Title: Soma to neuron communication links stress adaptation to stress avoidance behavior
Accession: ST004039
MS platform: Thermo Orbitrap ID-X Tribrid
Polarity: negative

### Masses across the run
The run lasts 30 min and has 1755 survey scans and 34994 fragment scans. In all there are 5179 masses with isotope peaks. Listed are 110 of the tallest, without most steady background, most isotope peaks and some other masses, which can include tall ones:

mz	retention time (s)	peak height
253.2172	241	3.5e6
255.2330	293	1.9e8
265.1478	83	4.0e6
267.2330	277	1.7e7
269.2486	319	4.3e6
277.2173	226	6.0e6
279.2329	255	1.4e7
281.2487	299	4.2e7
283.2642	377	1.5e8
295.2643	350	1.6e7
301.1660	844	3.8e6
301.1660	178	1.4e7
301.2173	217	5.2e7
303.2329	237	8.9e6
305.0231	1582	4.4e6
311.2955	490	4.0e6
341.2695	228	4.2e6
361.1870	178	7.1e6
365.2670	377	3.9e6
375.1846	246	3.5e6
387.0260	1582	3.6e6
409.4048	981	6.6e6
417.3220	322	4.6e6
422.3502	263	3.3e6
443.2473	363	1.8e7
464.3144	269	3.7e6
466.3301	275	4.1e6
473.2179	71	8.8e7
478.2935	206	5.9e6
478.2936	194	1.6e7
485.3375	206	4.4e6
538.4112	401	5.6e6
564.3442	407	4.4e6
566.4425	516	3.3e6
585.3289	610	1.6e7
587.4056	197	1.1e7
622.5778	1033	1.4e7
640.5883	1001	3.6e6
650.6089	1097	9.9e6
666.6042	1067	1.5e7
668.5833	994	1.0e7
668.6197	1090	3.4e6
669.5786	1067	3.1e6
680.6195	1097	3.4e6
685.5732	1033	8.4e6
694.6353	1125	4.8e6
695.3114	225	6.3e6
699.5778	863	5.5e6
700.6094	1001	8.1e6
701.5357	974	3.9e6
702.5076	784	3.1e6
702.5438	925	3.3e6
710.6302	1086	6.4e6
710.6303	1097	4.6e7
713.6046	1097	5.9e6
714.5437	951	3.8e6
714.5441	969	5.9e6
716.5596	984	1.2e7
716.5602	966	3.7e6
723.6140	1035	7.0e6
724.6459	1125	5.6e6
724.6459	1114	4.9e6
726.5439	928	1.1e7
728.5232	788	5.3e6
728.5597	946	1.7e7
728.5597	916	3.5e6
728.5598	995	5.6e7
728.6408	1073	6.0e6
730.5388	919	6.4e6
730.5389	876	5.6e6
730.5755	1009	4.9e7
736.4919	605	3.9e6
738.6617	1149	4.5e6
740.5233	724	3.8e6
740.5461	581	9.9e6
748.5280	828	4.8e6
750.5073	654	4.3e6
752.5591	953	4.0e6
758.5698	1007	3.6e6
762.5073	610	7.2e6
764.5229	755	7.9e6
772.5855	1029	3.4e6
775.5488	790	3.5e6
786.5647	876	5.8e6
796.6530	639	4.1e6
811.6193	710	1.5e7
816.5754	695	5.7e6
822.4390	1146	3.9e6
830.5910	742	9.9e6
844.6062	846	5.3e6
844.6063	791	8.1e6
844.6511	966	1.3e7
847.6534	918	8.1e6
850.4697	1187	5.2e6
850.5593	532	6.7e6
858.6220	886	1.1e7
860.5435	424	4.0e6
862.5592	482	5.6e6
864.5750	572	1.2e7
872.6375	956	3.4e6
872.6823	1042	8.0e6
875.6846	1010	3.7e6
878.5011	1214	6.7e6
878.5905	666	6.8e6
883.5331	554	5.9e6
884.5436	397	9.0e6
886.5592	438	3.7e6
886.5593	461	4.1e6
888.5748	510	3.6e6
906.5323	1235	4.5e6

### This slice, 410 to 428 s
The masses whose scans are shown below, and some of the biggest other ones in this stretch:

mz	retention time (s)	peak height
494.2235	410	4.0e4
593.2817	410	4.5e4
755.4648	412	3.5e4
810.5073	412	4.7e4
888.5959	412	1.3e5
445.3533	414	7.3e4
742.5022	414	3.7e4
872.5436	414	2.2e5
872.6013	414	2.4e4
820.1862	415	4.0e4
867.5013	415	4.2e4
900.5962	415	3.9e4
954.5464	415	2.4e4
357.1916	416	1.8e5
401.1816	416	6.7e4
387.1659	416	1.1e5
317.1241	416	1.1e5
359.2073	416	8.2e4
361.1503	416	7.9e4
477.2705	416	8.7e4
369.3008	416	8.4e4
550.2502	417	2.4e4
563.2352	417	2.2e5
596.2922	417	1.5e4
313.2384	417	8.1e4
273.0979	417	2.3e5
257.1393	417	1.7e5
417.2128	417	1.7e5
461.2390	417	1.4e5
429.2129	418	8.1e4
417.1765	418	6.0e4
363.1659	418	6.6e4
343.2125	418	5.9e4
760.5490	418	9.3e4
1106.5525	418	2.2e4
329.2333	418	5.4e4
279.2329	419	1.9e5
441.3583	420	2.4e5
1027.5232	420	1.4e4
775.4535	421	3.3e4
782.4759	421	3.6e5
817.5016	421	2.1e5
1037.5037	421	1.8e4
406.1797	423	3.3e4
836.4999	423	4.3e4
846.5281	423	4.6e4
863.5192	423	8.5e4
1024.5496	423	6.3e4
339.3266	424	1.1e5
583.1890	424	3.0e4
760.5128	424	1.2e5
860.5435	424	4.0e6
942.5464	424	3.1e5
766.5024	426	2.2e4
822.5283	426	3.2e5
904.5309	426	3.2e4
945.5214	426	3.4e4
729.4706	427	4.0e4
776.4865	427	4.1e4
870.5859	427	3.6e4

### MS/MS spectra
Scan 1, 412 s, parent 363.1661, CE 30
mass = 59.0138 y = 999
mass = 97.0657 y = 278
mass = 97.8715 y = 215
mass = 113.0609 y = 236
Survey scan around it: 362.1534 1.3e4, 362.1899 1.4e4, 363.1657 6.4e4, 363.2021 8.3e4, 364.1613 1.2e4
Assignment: Composition C16H27O9-; not identified further. Confidence 0.92.
Peak assignments: m/z 59.0138 C2H3O2- | m/z 97.0657 C6H9O- | m/z 113.0609 C6H9O2-

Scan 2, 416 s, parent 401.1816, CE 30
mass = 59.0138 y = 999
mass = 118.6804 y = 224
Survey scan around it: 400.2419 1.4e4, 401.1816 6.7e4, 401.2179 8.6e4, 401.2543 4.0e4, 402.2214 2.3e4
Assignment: Composition C19H29O9-; not identified further. A better scan would help confirm this. Confidence 0.94. The spectrum may be mixed.
Peak assignments: m/z 59.0138 C2H3O2-

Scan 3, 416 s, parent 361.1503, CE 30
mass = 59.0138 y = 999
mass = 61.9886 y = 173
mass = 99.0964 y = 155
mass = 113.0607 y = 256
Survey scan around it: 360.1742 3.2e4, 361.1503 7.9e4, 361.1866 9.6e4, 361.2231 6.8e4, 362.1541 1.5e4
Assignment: Composition C16H25O9-; not identified further. A better scan would help confirm this. Confidence 0.91. The spectrum may be mixed.
Peak assignments: m/z 59.0138 C2H3O2- | m/z 113.0607 C6H9O2-

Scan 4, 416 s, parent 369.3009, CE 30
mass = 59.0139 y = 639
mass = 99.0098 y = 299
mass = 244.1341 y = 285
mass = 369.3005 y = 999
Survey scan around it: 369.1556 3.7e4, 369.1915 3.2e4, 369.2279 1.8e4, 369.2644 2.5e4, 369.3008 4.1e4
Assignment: Likely formula C22H42O4 ([M-H]-, ion C22H41O4-). Confidence 0.73. The spectrum may be mixed.
Peak assignments: m/z 59.0139 C2H3O2- | m/z 99.0098 C4H3O3- | m/z 369.3005 precursor

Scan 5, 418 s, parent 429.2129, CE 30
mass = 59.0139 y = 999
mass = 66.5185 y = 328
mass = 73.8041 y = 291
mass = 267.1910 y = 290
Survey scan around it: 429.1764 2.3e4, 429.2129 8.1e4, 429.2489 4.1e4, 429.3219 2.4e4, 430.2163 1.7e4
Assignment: Tentative composition C21H33O9-. A better scan would help confirm this. Confidence 0.89. The spectrum may be mixed.
Peak assignments: m/z 59.0139 C2H3O2-

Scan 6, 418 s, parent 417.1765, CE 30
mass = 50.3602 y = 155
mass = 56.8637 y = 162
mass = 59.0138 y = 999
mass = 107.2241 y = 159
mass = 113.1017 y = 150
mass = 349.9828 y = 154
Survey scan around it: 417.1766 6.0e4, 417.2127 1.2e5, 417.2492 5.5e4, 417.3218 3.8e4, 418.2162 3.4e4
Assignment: Tentative composition C19H29O10-. Confidence 0.71. The spectrum may be mixed.
Peak assignments: m/z 59.0138 C2H3O2-

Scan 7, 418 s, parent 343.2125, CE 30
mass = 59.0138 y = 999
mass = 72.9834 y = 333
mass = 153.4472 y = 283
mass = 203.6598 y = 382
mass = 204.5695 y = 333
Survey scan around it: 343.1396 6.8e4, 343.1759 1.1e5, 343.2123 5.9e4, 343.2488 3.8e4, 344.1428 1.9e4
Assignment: Composition C18H31O6-; not identified further. A better scan would help confirm this. The spectrum may be mixed.

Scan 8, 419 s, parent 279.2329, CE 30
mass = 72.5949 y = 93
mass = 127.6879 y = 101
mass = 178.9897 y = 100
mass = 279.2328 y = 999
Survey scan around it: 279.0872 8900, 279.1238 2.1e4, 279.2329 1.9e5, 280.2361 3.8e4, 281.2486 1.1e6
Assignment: Tentative composition C18H31O2-. Possibly formed in the source.

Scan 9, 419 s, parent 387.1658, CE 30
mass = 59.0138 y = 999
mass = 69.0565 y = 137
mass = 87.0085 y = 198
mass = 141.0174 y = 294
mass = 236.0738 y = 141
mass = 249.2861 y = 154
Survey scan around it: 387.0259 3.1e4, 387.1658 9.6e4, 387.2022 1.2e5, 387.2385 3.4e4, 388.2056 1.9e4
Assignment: Composition C18H27O9-; not identified further. A better scan would help confirm this. Confidence 0.93. The spectrum may be mixed.
Peak assignments: m/z 59.0138 C2H3O2- | m/z 87.0085 C3H3O3-

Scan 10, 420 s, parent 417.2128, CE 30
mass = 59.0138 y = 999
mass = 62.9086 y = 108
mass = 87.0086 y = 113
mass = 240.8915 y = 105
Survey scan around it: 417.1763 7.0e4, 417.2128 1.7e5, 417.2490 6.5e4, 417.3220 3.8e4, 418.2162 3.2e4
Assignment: Tentative composition C20H33O9-. Confidence 0.76. The spectrum may be mixed.
Peak assignments: m/z 59.0138 C2H3O2- | m/z 87.0086 C3H3O3-

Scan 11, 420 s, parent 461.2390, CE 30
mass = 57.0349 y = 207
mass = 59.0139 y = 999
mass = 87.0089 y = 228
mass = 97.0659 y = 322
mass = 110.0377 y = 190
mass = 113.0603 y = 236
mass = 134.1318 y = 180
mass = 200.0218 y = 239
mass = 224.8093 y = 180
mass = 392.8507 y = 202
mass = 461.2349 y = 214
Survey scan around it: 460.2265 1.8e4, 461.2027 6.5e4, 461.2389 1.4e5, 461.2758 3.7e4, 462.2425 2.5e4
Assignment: Tentative composition C22H37O10-. Confidence 0.68.
Peak assignments: m/z 57.0349 C3H5O- | m/z 59.0139 C2H3O2- | m/z 87.0089 C3H3O3- | m/z 97.0659 C6H9O- | m/z 110.0377 C6H6O2-• | m/z 113.0603 C6H9O2- | m/z 461.2349 precursor

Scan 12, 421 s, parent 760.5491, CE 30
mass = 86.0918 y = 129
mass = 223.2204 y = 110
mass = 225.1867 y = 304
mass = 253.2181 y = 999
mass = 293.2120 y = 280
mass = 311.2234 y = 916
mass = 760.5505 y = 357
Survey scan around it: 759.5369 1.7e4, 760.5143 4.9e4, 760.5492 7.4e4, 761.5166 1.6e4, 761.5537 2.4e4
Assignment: A weak lead: PE O-36:2;O2, C41H80NO9P, [M-H]-. Confidence 0.67.
Peak assignments: m/z 225.1867 C14H25O2- | m/z 253.2181 C16H29O2- | m/z 293.2120 C18H29O3- | m/z 311.2234 C18H31O4- | m/z 760.5505 precursor

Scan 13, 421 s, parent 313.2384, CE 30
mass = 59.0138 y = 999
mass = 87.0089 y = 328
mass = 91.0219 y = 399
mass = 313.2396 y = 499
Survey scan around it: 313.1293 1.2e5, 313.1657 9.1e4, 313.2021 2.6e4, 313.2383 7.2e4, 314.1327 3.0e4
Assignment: Tentative composition C18H33O4-. Confidence 0.57. The spectrum may be mixed.
Peak assignments: m/z 59.0138 C2H3O2- | m/z 87.0089 C3H3O3- | m/z 313.2396 precursor

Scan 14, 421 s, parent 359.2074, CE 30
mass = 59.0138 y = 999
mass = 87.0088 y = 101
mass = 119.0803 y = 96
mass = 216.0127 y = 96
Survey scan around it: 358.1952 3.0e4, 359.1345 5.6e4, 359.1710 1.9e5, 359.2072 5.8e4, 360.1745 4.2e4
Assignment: Tentative composition C18H31O7-. Confidence 0.87. The spectrum may be mixed.
Peak assignments: m/z 59.0138 C2H3O2- | m/z 87.0088 C3H3O3-

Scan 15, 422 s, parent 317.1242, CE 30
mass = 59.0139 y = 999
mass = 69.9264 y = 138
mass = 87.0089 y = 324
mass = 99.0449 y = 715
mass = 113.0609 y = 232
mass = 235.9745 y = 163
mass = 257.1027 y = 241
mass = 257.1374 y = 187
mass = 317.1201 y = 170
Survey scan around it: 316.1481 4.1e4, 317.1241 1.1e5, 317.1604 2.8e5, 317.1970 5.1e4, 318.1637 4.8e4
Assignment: Composition C14H21O8-; not identified further. A better scan would help confirm this. Confidence 0.93. The spectrum may be mixed.
Peak assignments: m/z 59.0139 C2H3O2- | m/z 87.0089 C3H3O3- | m/z 99.0449 C5H7O2- | m/z 113.0609 C6H9O2- | m/z 257.1027 C12H17O6- (loss of C2H4O2)

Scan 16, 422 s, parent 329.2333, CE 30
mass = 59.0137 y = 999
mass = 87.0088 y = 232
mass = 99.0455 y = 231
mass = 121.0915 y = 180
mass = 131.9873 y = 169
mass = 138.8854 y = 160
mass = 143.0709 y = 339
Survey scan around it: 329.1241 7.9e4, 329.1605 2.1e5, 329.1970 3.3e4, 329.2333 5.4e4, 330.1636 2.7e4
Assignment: Composition C18H33O5-; not identified further. A better scan would help confirm this. Confidence 0.91. The spectrum may be mixed.
Peak assignments: m/z 59.0137 C2H3O2- | m/z 87.0088 C3H3O3- | m/z 99.0455 C5H7O2- | m/z 143.0709 C7H11O3- (loss of C11H22O2)

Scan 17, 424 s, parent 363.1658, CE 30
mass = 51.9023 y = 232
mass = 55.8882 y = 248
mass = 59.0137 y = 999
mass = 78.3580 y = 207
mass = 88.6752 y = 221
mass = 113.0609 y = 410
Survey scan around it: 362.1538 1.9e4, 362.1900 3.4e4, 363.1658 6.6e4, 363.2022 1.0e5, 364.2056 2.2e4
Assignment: Composition C16H27O9-; not identified further. Confidence 0.96. The spectrum may be mixed.
Peak assignments: m/z 59.0137 C2H3O2- | m/z 113.0609 C6H9O2-

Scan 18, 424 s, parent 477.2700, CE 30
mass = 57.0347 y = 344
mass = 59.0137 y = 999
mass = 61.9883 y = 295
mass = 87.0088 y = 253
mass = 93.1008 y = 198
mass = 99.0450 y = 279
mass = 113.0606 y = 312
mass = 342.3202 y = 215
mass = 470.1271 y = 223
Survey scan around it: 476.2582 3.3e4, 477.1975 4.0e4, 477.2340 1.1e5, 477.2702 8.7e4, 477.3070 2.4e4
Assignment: Tentative composition C23H41O10-. A better scan would help confirm this. Confidence 0.85. The spectrum may be mixed.
Peak assignments: m/z 57.0347 C3H5O- | m/z 59.0137 C2H3O2- | m/z 87.0088 C3H3O3- | m/z 99.0450 C5H7O2- | m/z 113.0606 C6H9O2-

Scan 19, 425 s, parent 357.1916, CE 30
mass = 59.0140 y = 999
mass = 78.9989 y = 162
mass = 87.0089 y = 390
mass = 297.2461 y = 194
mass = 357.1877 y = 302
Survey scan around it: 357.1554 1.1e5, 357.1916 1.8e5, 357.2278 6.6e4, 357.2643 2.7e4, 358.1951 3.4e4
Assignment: Composition C18H29O7-; not identified further. Confidence 0.96.
Peak assignments: m/z 59.0140 C2H3O2- | m/z 87.0089 C3H3O3- | m/z 357.1877 precursor

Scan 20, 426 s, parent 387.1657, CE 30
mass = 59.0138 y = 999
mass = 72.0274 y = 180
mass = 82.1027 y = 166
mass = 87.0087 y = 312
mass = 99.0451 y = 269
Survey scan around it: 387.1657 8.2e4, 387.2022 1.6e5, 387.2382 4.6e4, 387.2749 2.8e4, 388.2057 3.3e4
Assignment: Composition C18H27O9-; not identified further. Confidence 0.91.
Peak assignments: m/z 59.0138 C2H3O2- | m/z 87.0087 C3H3O3- | m/z 99.0451 C5H7O2-

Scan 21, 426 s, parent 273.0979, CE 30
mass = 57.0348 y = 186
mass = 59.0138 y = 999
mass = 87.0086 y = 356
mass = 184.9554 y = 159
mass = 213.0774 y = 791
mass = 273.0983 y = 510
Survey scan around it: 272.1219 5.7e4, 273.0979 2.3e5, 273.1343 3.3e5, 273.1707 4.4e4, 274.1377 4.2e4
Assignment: Composition C12H17O7-; not identified further. Confidence 0.99.
Peak assignments: m/z 57.0348 C3H5O- | m/z 59.0138 C2H3O2- | m/z 87.0086 C3H3O3- (loss of C9H14O4) | m/z 213.0774 C10H13O5- (loss of C2H4O2) | m/z 273.0983 precursor

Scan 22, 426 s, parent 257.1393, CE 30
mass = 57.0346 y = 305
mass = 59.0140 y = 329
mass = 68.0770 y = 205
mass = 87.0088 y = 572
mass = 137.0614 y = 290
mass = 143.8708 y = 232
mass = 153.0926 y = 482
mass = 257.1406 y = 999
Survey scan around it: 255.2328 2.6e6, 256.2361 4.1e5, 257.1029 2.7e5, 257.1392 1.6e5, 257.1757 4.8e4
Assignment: Composition C13H21O5-; not identified further. Confidence 1.00.
Peak assignments: m/z 57.0346 C3H5O- | m/z 59.0140 C2H3O2- (loss of C11H18O3) | m/z 87.0088 C3H3O3- (loss of C10H18O2) | m/z 137.0614 C8H9O2- (loss of C5H12O3) | m/z 153.0926 C9H13O2- (loss of C4H8O3) | m/z 257.1406 precursor

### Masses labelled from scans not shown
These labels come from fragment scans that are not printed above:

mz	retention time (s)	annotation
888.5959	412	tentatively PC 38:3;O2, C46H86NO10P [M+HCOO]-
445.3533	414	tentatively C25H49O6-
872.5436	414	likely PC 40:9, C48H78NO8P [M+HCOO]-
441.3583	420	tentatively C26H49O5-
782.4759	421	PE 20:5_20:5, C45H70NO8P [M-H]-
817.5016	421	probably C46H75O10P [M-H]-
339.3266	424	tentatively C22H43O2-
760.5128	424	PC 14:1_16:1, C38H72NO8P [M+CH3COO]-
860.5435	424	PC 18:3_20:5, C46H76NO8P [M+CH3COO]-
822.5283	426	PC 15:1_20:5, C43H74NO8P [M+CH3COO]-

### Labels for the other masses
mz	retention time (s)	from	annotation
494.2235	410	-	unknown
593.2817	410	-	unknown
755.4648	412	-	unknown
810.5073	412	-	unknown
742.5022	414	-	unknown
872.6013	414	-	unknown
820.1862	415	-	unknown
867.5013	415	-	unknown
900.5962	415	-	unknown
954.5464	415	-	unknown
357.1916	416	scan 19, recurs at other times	C18H29O7- (perhaps background, or a peak's tail)
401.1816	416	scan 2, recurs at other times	probably C19H29O9- (the spectrum may be mixed) (perhaps background, or a peak's tail)
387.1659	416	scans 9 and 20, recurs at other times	probably C18H27O9- (the spectrum may be mixed) (perhaps background, or a peak's tail)
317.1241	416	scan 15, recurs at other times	probably C14H21O8- (the spectrum may be mixed) (perhaps background, or a peak's tail)
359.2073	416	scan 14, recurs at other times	tentatively C18H31O7- (the spectrum may be mixed) (perhaps background, or a peak's tail)
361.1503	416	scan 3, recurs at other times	probably C16H25O9- (the spectrum may be mixed) (perhaps background, or a peak's tail)
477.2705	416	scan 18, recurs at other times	tentatively C23H41O10- (the spectrum may be mixed) (perhaps background, or a peak's tail)
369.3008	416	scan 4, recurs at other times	probably C22H42O4 [M-H]- (the spectrum may be mixed) (perhaps background, or a peak's tail)
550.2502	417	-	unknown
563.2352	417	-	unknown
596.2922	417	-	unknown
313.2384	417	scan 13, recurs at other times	tentatively C18H33O4- (the spectrum may be mixed) (perhaps background, or a peak's tail)
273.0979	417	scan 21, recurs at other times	C12H17O7- (perhaps background, or a peak's tail)
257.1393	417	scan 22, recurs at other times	C13H21O5- (perhaps background, or a peak's tail)
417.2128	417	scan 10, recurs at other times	tentatively C20H33O9- (the spectrum may be mixed) (perhaps background, or a peak's tail)
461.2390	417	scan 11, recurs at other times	tentatively C22H37O10- (perhaps background, or a peak's tail)
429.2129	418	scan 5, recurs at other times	tentatively C21H33O9- (the spectrum may be mixed) (perhaps background, or a peak's tail)
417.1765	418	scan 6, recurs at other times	tentatively C19H29O10- (the spectrum may be mixed) (perhaps background, or a peak's tail)
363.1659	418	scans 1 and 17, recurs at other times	C16H27O9- (perhaps background, or a peak's tail)
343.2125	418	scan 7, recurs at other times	probably C18H31O6- (the spectrum may be mixed) (perhaps background, or a peak's tail)
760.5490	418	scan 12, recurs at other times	tentatively PE O-36:2;O2, C41H80NO9P [M-H]- (perhaps background, or a peak's tail)
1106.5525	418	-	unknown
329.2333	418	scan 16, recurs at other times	probably C18H33O5- (the spectrum may be mixed) (perhaps background, or a peak's tail)
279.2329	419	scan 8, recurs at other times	tentatively C18H31O2- (perhaps background, or a peak's tail)
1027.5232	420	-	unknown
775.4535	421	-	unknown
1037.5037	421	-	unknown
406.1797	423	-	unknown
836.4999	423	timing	probably [M+Cl]- of the molecule that gives 860.5435 (PC 18:3_20:5)
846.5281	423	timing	probably [M+HCOO]- of the molecule that gives 860.5435 (PC 18:3_20:5)
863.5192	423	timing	probably [M+NO3]- of the molecule that gives 860.5435 (PC 18:3_20:5)
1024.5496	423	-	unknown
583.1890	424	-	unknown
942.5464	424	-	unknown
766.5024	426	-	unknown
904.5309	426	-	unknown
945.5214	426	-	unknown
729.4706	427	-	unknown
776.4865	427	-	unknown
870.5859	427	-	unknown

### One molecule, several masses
- At 424 s, 4 masses probably come from one molecule, PC 18:3_20:5 (C46H76NO8P): 860.5435 [M+CH3COO]-, 846.5281 [M+HCOO]-, 836.4999 [M+Cl]- and 863.5192 [M+NO3]-.